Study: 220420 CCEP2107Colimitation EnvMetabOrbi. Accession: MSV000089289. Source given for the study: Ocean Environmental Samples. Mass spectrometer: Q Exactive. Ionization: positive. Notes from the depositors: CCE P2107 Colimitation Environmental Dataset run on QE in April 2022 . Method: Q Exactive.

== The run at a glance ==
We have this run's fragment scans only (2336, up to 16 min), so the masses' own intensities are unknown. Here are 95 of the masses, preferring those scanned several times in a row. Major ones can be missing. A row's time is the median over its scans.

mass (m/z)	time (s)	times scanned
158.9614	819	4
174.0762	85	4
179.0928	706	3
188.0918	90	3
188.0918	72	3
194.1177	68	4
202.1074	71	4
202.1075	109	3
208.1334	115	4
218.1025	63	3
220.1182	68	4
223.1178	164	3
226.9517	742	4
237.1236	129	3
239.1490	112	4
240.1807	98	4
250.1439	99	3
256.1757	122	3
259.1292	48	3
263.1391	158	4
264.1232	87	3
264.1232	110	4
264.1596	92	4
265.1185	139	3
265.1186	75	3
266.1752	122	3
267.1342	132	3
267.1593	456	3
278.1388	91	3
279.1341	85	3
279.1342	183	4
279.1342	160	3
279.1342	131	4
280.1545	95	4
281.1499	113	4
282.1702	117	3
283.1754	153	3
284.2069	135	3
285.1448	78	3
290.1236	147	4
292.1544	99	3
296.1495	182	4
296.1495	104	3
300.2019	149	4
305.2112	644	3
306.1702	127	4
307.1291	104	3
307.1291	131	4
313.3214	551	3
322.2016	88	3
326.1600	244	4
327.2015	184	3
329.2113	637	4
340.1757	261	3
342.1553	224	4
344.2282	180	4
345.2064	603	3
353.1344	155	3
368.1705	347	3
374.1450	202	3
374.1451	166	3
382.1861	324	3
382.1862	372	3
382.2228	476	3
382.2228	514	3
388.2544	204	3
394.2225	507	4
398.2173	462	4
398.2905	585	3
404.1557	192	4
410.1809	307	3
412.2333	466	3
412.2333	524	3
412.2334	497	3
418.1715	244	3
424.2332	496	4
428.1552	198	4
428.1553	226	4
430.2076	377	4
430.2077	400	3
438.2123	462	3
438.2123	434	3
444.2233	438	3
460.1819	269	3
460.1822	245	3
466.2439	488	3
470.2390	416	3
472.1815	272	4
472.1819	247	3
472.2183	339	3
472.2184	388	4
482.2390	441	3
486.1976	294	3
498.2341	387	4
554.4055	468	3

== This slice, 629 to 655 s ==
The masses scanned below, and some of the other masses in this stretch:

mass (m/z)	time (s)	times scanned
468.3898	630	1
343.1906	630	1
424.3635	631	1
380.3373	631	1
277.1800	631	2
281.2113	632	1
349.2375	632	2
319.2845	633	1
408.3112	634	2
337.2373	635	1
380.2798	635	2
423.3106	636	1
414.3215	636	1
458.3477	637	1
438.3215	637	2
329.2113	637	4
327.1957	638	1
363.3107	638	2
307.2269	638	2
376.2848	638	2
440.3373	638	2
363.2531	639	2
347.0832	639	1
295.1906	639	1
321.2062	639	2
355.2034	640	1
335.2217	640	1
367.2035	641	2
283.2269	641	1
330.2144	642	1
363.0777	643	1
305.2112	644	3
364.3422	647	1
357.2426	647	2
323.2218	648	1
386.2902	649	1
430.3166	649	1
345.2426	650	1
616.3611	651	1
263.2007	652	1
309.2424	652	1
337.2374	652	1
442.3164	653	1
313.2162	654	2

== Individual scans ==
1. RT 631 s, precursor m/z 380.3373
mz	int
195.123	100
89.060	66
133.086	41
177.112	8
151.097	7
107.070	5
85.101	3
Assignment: [M+NH4]+ of C20H42O5; a weak lead is 3,6,9,12-Tetraoxatetracosan-1-ol, CCCCCCCCCCCCOCCOCCOCCOCCO or something close to it. Confidence 0.69.
Fragment ions:
195.123 C8H19O5+
151.097 C6H15O4+
107.070 C4H11O3+

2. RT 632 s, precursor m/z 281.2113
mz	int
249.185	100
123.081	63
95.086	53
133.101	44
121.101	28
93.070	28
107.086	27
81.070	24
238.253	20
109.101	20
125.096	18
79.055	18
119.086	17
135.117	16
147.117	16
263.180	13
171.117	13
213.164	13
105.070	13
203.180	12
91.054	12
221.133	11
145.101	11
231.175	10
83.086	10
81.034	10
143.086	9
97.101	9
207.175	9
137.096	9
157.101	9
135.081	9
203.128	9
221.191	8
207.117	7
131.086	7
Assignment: A weak lead: FA 16:3;O methyl ester, C17H28O3, [M+H]+. Confidence 0.69.
Fragment ions:
249.185 C16H25O2+
231.175 C16H23O+
221.191 C15H25O+
213.164 C16H21+
207.175 C14H23O+
203.180 C15H23+
147.117 C11H15+
145.101 C11H13+
143.086 C11H11+
137.096 C9H13O+
135.117 C10H15+
135.081 C9H11O+
133.101 C10H13+
131.086 C10H11+
125.096 C8H13O+
123.081 C8H11O+
121.101 C9H13+
119.086 C9H11+
109.101 C8H13+
107.086 C8H11+
105.070 C8H9+
97.101 C7H13+
95.086 C7H11+
93.070 C7H9+
91.054 C7H7+
83.086 C6H11+
81.070 C6H9+
81.034 C5H5O+
79.055 C6H7+

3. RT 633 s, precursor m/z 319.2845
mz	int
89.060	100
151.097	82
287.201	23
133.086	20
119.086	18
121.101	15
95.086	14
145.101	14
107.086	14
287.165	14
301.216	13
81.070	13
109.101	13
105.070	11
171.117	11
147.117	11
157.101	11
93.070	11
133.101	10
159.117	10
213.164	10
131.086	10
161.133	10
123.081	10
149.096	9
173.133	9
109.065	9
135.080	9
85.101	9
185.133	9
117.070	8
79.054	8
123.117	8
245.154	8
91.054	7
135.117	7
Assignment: C18H39O4+; most likely C18H38O4 as [M+H]+. No structure assigned. This scan alone may not settle the call. Confidence 0.71.
Fragment ions:
161.133 C12H17+
151.097 C6H15O4+
147.117 C11H15+
135.117 C10H15+
133.101 C10H13+
123.117 C9H15+
123.081 C8H11O+
121.101 C9H13+
119.086 C9H11+
109.101 C8H13+
109.065 C7H9O+
107.086 C8H11+
105.070 C8H9+
95.086 C7H11+
93.070 C7H9+
91.054 C7H7+
85.101 C6H13+
81.070 C6H9+
79.054 C6H7+
Candidates for C18H38O4 [M+H]+, with the chance of each:
Triethylene Glycol Monododecyl Ether, CCCCCCCCCCCCOCCOCCOCCO: 0.15
something else: 0.85

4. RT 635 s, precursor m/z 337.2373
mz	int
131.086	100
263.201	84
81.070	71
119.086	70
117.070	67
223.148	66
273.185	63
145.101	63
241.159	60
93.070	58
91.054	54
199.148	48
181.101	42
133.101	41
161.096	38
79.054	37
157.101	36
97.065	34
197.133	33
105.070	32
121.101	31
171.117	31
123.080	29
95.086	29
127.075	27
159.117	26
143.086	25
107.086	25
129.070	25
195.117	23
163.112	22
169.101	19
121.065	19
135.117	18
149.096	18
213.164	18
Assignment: C20H33O4+; most likely C20H32O4 as [M+H]+. No structure assigned. Confidence 0.72.
Fragment ions:
273.185 C18H25O2+
263.201 C17H27O2+
241.159 C17H21O+
223.148 C17H19+
181.101 C14H13+
171.117 C13H15+
169.101 C13H13+
163.112 C11H15O+
161.096 C11H13O+
159.117 C12H15+
157.101 C12H13+
149.096 C10H13O+
145.101 C11H13+
143.086 C11H11+
135.117 C10H15+
133.101 C10H13+
131.086 C10H11+
129.070 C10H9+
127.075 C7H11O2+
123.080 C8H11O+
121.101 C9H13+
121.065 C8H9O+
119.086 C9H11+
117.070 C9H9+
107.086 C8H11+
105.070 C8H9+
97.065 C6H9O+
95.086 C7H11+
93.070 C7H9+
91.054 C7H7+
81.070 C6H9+
79.054 C6H7+

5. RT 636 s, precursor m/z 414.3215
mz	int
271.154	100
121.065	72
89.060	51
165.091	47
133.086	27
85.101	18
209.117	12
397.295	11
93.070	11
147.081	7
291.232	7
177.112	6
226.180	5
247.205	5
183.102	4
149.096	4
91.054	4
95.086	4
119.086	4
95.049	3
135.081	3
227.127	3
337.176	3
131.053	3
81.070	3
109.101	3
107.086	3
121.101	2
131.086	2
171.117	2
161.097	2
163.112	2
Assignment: C23H44NO5+; most likely C23H40O5 as [M+NH4]+. No structure assigned. Confidence 0.99.
Fragment ions:
397.295 C23H41O5+
271.154 C14H23O5+
226.180 C13H24NO2+
209.117 C12H17O3+
183.102 C10H15O3+
165.091 C10H13O2+
149.096 C10H13O+
147.081 C10H11O+
121.065 C8H9O+
93.070 C7H9+
85.101 C6H13+

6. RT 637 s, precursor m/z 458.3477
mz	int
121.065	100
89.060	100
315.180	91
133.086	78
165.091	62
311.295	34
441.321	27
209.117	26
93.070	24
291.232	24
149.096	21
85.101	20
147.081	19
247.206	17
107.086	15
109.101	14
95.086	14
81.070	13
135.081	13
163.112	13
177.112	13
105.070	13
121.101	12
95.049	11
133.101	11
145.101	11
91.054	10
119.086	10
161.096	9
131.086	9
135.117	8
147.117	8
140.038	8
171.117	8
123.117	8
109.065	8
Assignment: C25H48NO6+; most likely C25H44O6 as [M+NH4]+. No structure assigned. Confidence 0.96.
Fragment ions:
441.321 C25H45O6+
315.180 C16H27O6+
311.295 C20H39O2+
247.206 C17H27O+
209.117 C12H17O3+
171.117 C13H15+
165.091 C10H13O2+
163.112 C11H15O+
161.096 C11H13O+
149.096 C10H13O+
147.117 C11H15+
147.081 C10H11O+
145.101 C11H13+
135.117 C10H15+
135.081 C9H11O+
133.101 C10H13+
131.086 C10H11+
123.117 C9H15+
121.101 C9H13+
121.065 C8H9O+
119.086 C9H11+
109.101 C8H13+
109.065 C7H9O+
107.086 C8H11+
105.070 C8H9+
95.086 C7H11+
95.049 C6H7O+
93.070 C7H9+
91.054 C7H7+
85.101 C6H13+
81.070 C6H9+
Candidates for C25H44O6 [M+NH4]+, with the chance of each:
CCCCCCC(C)(C)c1ccc(OCCOCCOCCOCCOCCO)cc1: 0.28
CCCCCCCCCc1ccc(OCCOCCOCCOCCOCCO)cc1: 0.14
something else: 0.58

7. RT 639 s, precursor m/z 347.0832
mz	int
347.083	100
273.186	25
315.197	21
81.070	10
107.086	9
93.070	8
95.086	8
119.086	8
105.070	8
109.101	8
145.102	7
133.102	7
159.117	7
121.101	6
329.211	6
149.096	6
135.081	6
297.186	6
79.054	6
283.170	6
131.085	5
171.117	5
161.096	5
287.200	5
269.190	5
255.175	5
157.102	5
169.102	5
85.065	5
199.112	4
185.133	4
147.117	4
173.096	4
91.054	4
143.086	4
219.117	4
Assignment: Small ions: 145.102 C11H13+, 143.086 C11H11+, 135.081 C9H11O+, 133.102 C10H13+, 131.085 C10H11+, 121.101 C9H13+, 119.086 C9H11+, 109.101 C8H13+, 107.086 C8H11+, 105.070 C8H9+, 95.086 C7H11+, 93.070 C7H9+, 91.054 C7H7+, 85.065 C5H9O+, 81.070 C6H9+, 79.054 C6H7+. Often a marker: 91.054 (benzyl or tropylium); isomers are possible.

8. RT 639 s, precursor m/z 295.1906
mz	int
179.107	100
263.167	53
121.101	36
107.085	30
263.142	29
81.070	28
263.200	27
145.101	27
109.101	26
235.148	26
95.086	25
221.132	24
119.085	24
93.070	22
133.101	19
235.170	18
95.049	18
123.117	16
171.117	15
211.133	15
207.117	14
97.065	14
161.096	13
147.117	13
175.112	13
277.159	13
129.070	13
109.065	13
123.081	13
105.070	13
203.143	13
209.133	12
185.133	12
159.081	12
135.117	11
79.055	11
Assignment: C17H27O4+; most likely C17H26O4 as [M+H]+. No structure assigned. Confidence 0.79.
Fragment ions:
235.170 C15H23O2+
211.133 C12H19O3+
209.133 C16H17+
207.117 C16H15+
203.143 C14H19O+
185.133 C14H17+
179.107 C11H15O2+
175.112 C12H15O+
161.096 C11H13O+
159.081 C11H11O+
147.117 C11H15+
145.101 C11H13+
135.117 C10H15+
133.101 C10H13+
129.070 C10H9+
123.117 C9H15+
123.081 C8H11O+
121.101 C9H13+
119.085 C9H11+
109.101 C8H13+
109.065 C7H9O+
107.085 C8H11+
105.070 C8H9+
97.065 C6H9O+
95.086 C7H11+
95.049 C6H7O+
93.070 C7H9+
81.070 C6H9+
79.055 C6H7+

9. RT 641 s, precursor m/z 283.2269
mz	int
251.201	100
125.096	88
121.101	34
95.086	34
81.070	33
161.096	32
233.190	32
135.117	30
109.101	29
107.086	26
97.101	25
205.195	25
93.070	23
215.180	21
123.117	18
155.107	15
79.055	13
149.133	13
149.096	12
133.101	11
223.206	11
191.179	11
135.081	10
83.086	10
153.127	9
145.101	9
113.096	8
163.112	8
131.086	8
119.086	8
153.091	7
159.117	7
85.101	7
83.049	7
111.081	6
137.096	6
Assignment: A weak lead: FA 16:2;O methyl ester, C17H30O3, [M+H]+. Confidence 0.83.
Fragment ions:
251.201 C16H27O2+
233.190 C16H25O+
223.206 C15H27O+
215.180 C16H23+
205.195 C15H25+
191.179 C14H23+
155.107 C9H15O2+
153.127 C10H17O+
153.091 C9H13O2+
149.133 C11H17+
149.096 C10H13O+
145.101 C11H13+
137.096 C9H13O+
135.117 C10H15+
135.081 C9H11O+
133.101 C10H13+
131.086 C10H11+
125.096 C8H13O+
123.117 C9H15+
121.101 C9H13+
119.086 C9H11+
113.096 C7H13O+
111.081 C7H11O+
109.101 C8H13+
107.086 C8H11+
97.101 C7H13+
95.086 C7H11+
93.070 C7H9+
85.101 C6H13+
83.086 C6H11+
83.049 C5H7O+
81.070 C6H9+
79.055 C6H7+

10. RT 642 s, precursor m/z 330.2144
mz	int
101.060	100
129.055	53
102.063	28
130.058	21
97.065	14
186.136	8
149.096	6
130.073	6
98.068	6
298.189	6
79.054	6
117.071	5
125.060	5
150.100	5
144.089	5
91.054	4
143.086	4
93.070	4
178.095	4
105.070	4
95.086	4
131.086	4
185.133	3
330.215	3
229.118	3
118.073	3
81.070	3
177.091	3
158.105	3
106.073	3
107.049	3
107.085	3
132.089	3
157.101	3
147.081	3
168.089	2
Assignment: Composition C21H29O3+; not identified further. The selected precursor is its M+1 isotope peak. Confidence 0.92.

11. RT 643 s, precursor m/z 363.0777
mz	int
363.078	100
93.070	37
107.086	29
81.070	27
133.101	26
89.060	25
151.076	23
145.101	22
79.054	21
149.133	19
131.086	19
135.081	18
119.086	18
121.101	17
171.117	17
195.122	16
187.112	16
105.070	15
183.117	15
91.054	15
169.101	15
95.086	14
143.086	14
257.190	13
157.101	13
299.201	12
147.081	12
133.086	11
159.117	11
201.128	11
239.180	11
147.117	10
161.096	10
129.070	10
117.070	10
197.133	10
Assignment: Small ions: 159.117 C12H15+, 157.101 C12H13+, 151.076 C9H11O2+, 149.133 C11H17+, 147.117 C11H15+, 145.101 C11H13+, 143.086 C11H11+, 135.081 C9H11O+, 133.101 C10H13+, 133.086 C6H13O3+, 131.086 C10H11+, 129.070 C10H9+, 121.101 C9H13+, 119.086 C9H11+, 117.070 C9H9+, 107.086 C8H11+, 105.070 C8H9+, 95.086 C7H11+, 93.070 C7H9+, 91.054 C7H7+, 89.060 C4H9O2+, 81.070 C6H9+, 79.054 C6H7+. Often a marker: 133.086 (polyethylene glycol unit), 91.054 (benzyl or tropylium), 89.060 (polyethylene glycol unit); isomers are possible. Tentative formulas, best first: C14H20ClN2O5S+ 0.18.

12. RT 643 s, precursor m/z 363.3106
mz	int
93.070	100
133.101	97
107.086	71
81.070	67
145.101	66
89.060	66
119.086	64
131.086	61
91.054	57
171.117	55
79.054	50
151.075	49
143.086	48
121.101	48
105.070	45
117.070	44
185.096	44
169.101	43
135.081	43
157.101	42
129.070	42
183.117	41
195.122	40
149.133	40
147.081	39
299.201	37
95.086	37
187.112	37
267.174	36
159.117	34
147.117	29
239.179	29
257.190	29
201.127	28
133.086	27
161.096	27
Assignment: [M+H]+ of C20H42O5; a weak lead is 3,6,9,12-Tetraoxatetracosan-1-ol, CCCCCCCCCCCCOCCOCCOCCOCCO or something close to it. Confidence 0.55.
Fragment ions:
159.117 C12H15+
149.133 C11H17+
147.117 C11H15+
145.101 C11H13+
135.081 C9H11O+
133.101 C10H13+
131.086 C10H11+
121.101 C9H13+
119.086 C9H11+
117.070 C9H9+
107.086 C8H11+
105.070 C8H9+
95.086 C7H11+
93.070 C7H9+
91.054 C7H7+
81.070 C6H9+
79.054 C6H7+

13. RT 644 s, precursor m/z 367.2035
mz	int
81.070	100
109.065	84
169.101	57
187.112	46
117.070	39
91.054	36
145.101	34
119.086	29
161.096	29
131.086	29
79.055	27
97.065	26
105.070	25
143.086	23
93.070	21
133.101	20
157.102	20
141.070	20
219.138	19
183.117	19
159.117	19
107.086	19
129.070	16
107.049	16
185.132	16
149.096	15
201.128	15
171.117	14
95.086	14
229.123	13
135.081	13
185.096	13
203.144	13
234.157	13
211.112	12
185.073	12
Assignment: Ion formula probably C22H32KO2+. Another ion of the same compound would help confirm this. Confidence 0.56.
Fragment ions:
229.123 C15H17O2+
219.138 C14H19O2+
211.112 C15H15O+
203.144 C14H19O+
201.128 C14H17O+
187.112 C13H15O+
185.132 C14H17+
185.096 C13H13O+
185.073 C11H14K+
183.117 C14H15+
171.117 C13H15+
169.101 C13H13+
161.096 C11H13O+
159.117 C12H15+
157.102 C12H13+
149.096 C10H13O+
145.101 C11H13+
143.086 C11H11+
141.070 C11H9+
135.081 C9H11O+
133.101 C10H13+
131.086 C10H11+
129.070 C10H9+
119.086 C9H11+
117.070 C9H9+
109.065 C7H9O+
107.086 C8H11+
107.049 C7H7O+
105.070 C8H9+
97.065 C6H9O+
95.086 C7H11+
93.070 C7H9+
91.054 C7H7+
81.070 C6H9+
79.055 C6H7+

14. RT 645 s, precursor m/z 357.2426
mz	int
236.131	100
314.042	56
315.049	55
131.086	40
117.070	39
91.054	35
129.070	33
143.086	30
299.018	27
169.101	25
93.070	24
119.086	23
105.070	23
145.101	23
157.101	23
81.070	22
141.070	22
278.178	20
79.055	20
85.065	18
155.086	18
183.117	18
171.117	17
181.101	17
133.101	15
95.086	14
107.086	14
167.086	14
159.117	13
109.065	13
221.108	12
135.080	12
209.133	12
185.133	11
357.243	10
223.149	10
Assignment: Ion formula probably C23H33O3+. This scan alone may not settle the call. Confidence 0.74.
Fragment ions:
357.243 C23H33O3+ precursor
223.149 C17H19+
209.133 C16H17+
185.133 C14H17+
183.117 C14H15+
181.101 C14H13+
171.117 C13H15+
169.101 C13H13+
167.086 C13H11+
159.117 C12H15+
157.101 C12H13+
155.086 C12H11+
145.101 C11H13+
143.086 C11H11+
141.070 C11H9+
135.080 C9H11O+
133.101 C10H13+
131.086 C10H11+
129.070 C10H9+
119.086 C9H11+
117.070 C9H9+
109.065 C7H9O+
107.086 C8H11+
105.070 C8H9+
95.086 C7H11+
93.070 C7H9+
91.054 C7H7+
85.065 C5H9O+
81.070 C6H9+
79.055 C6H7+

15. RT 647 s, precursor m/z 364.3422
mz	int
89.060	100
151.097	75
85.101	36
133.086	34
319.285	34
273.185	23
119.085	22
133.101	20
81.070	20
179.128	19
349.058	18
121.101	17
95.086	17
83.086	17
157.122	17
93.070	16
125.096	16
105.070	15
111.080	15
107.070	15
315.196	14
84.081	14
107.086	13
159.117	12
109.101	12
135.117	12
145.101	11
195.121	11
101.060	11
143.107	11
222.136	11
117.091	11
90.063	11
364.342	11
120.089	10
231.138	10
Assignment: Ion formula probably C20H46NO4+. Confidence 0.57.
Fragment ions:
364.342 C20H46NO4+ precursor
319.285 C18H39O4+
179.128 C8H19O4+
157.122 C9H17O2+
151.097 C6H15O4+
143.107 C8H15O2+
135.117 C10H15+
133.101 C10H13+
125.096 C8H13O+
121.101 C9H13+
119.085 C9H11+
117.091 C6H13O2+
111.080 C7H11O+
109.101 C8H13+
107.086 C8H11+
107.070 C4H11O3+
105.070 C8H9+
101.060 C5H9O2+
95.086 C7H11+
93.070 C7H9+
85.101 C6H13+
83.086 C6H11+
81.070 C6H9+
Candidates for C20H42O4 [M+NH4]+, with the chance of each:
2-[2-(2-tetradecoxyethoxy)ethoxy]ethanol, CCCCCCCCCCCCCCOCCOCCOCCO: 0.38
something else: 0.62

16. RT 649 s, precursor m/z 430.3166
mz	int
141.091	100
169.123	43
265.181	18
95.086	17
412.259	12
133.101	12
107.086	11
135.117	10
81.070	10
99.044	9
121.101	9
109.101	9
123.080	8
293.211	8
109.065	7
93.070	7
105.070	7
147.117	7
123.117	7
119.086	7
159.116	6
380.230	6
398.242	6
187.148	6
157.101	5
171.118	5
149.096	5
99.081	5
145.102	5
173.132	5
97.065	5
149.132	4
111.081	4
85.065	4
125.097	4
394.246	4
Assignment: Ion formula probably C23H44NO6+. Another ion of the same compound would help confirm this. Confidence 0.80.
Fragment ions:
187.148 C14H19+
173.132 C13H17+
171.118 C13H15+
169.123 C10H17O2+
157.101 C12H13+
149.132 C11H17+
149.096 C10H13O+
147.117 C11H15+
145.102 C11H13+
141.091 C8H13O2+
135.117 C10H15+
133.101 C10H13+
125.097 C8H13O+
123.117 C9H15+
123.080 C8H11O+
121.101 C9H13+
119.086 C9H11+
111.081 C7H11O+
109.101 C8H13+
109.065 C7H9O+
107.086 C8H11+
105.070 C8H9+
99.081 C6H11O+
99.044 C5H7O2+
97.065 C6H9O+
95.086 C7H11+
93.070 C7H9+
85.065 C5H9O+
81.070 C6H9+

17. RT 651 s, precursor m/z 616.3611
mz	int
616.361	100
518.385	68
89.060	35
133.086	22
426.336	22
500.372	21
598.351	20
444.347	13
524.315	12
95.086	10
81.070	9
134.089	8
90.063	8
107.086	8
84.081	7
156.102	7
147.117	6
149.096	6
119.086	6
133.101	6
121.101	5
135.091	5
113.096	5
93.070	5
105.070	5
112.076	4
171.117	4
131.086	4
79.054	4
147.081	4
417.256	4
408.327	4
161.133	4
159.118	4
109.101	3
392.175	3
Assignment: Precursor loses H2O to 598.351, H3PO4 to 518.385. Tentative formulas, best first: C31H55NO9P+ 0.86. If right, neutral C31H54NO9P, [M+H]+. Under C31H55NO9P+: peaks explained: 598.351 C31H53NO8P+, 524.315 C28H47NO6P+, 518.385 C31H52NO5+, 444.347 C28H46NO3+, 426.336 C21H49NO5P+, 408.327 C28H42NO+, 171.117 C13H15+, 161.133 C12H17+, 159.118 C12H15+, 156.102 C8H14NO2+, 149.096 C10H13O+, 147.117 C11H15+, 147.081 C10H11O+, 133.101 C10H13+, 131.086 C10H11+, 121.101 C9H13+, 119.086 C9H11+, 113.096 C7H13O+, 112.076 C6H10NO+, 109.101 C8H13+, 107.086 C8H11+, 105.070 C8H9+, 95.086 C7H11+, 93.070 C7H9+, 84.081 C5H10N+, 81.070 C6H9+, 79.054 C6H7+.

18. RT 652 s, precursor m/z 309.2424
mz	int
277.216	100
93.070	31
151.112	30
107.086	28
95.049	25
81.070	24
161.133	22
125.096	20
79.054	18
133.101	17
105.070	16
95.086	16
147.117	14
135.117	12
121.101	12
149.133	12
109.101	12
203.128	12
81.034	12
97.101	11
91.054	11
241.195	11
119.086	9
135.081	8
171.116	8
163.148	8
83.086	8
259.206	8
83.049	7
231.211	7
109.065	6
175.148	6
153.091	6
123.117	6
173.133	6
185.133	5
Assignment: Probably FA 18:3;O methyl ester, C19H32O3, as [M+H]+. Confidence 0.75.
Fragment ions:
277.216 C18H29O2+
259.206 C18H27O+
241.195 C18H25+
231.211 C17H27+
175.148 C13H19+
163.148 C12H19+
161.133 C12H17+
153.091 C9H13O2+
151.112 C10H15O+
149.133 C11H17+
147.117 C11H15+
135.117 C10H15+
135.081 C9H11O+
133.101 C10H13+
125.096 C8H13O+
123.117 C9H15+
121.101 C9H13+
119.086 C9H11+
109.101 C8H13+
109.065 C7H9O+
107.086 C8H11+
105.070 C8H9+
97.101 C7H13+
95.086 C7H11+
95.049 C6H7O+
93.070 C7H9+
91.054 C7H7+
83.086 C6H11+
83.049 C5H7O+
81.070 C6H9+
81.034 C5H5O+
79.054 C6H7+

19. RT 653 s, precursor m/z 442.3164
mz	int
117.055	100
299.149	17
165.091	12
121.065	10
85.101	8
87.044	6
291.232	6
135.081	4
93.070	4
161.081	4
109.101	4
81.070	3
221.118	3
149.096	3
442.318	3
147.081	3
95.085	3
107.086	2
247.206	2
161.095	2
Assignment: [M+NH4]+ of C24H40O6; a weak lead is CCCCCCCCCc1ccc(OCCOCCOCCOCC(=O)OC)cc1 or something close to it. Confidence 0.52. Likely class: Phenol ethers.
Fragment ions:
442.318 C24H44NO6+ precursor
299.149 C15H23O6+
291.232 C19H31O2+
165.091 C10H13O2+
121.065 C8H9O+
117.055 C5H9O3+
87.044 C4H7O2+
85.101 C6H13+
Candidates for C24H40O6 [M+NH4]+, with the chance of each:
CCCCCCCCCc1ccc(OCCOCCOCCOCC(=O)OC)cc1: 0.43
CCCCCCC(C)(C)c1ccc(OCCOCCOCCOCC(=O)OC)cc1 (in silico): 0.04
something else: 0.53

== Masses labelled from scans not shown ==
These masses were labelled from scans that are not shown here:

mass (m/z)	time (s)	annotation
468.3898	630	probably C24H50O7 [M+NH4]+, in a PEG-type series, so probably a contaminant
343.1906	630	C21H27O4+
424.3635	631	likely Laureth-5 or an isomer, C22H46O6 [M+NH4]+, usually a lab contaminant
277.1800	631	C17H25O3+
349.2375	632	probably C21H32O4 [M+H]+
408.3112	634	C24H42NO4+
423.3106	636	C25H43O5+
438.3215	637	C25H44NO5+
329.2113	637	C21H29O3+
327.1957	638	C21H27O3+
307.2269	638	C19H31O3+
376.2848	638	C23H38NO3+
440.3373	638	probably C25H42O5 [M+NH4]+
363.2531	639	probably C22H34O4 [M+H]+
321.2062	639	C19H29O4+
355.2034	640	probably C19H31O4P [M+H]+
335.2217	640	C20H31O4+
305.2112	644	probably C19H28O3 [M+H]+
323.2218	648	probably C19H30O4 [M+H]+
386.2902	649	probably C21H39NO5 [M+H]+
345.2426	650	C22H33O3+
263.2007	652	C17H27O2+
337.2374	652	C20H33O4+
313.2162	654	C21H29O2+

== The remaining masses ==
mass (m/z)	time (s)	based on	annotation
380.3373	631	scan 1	tentatively 3,6,9,12-Tetraoxatetracosan-1-ol or an isomer, C20H42O5 [M+NH4]+, usually a lab contaminant
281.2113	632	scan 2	tentatively FA 16:3;O methyl ester, C17H28O3 [M+H]+
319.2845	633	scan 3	probably C18H38O4 [M+H]+
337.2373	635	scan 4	probably C20H32O4 [M+H]+
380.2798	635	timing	probably [M+NH4]+ of the molecule that gives 363.2531 (C22H34O4)
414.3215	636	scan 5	probably C23H40O5 [M+NH4]+
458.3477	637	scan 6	probably C25H44O6 [M+NH4]+
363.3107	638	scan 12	tentatively 3,6,9,12-Tetraoxatetracosan-1-ol or an isomer, C20H42O5 [M+H]+, usually a lab contaminant
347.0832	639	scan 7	not assigned
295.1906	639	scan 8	probably C17H26O4 [M+H]+
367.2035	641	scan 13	tentatively C22H32KO2+
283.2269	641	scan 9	tentatively FA 16:2;O methyl ester, C17H30O3 [M+H]+
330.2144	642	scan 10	perhaps an isotope peak of C21H29O3+
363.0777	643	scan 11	not assigned
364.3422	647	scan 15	tentatively C20H46NO4+
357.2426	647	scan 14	tentatively C23H33O3+
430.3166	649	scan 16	tentatively C23H44NO6+
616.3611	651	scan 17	not assigned
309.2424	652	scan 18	likely FA 18:3;O methyl ester, C19H32O3 [M+H]+
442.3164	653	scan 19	tentatively CCCCCCCCCc1ccc(OCCOCCOCCOCC(=O)OC)cc1 or an isomer, C24H40O6 [M+NH4]+, usually a lab contaminant

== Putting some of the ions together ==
- At 639 s, 2 masses probably come from one molecule, C22H34O4: 363.2531 [M+H]+ and 380.2798 [M+NH4]+.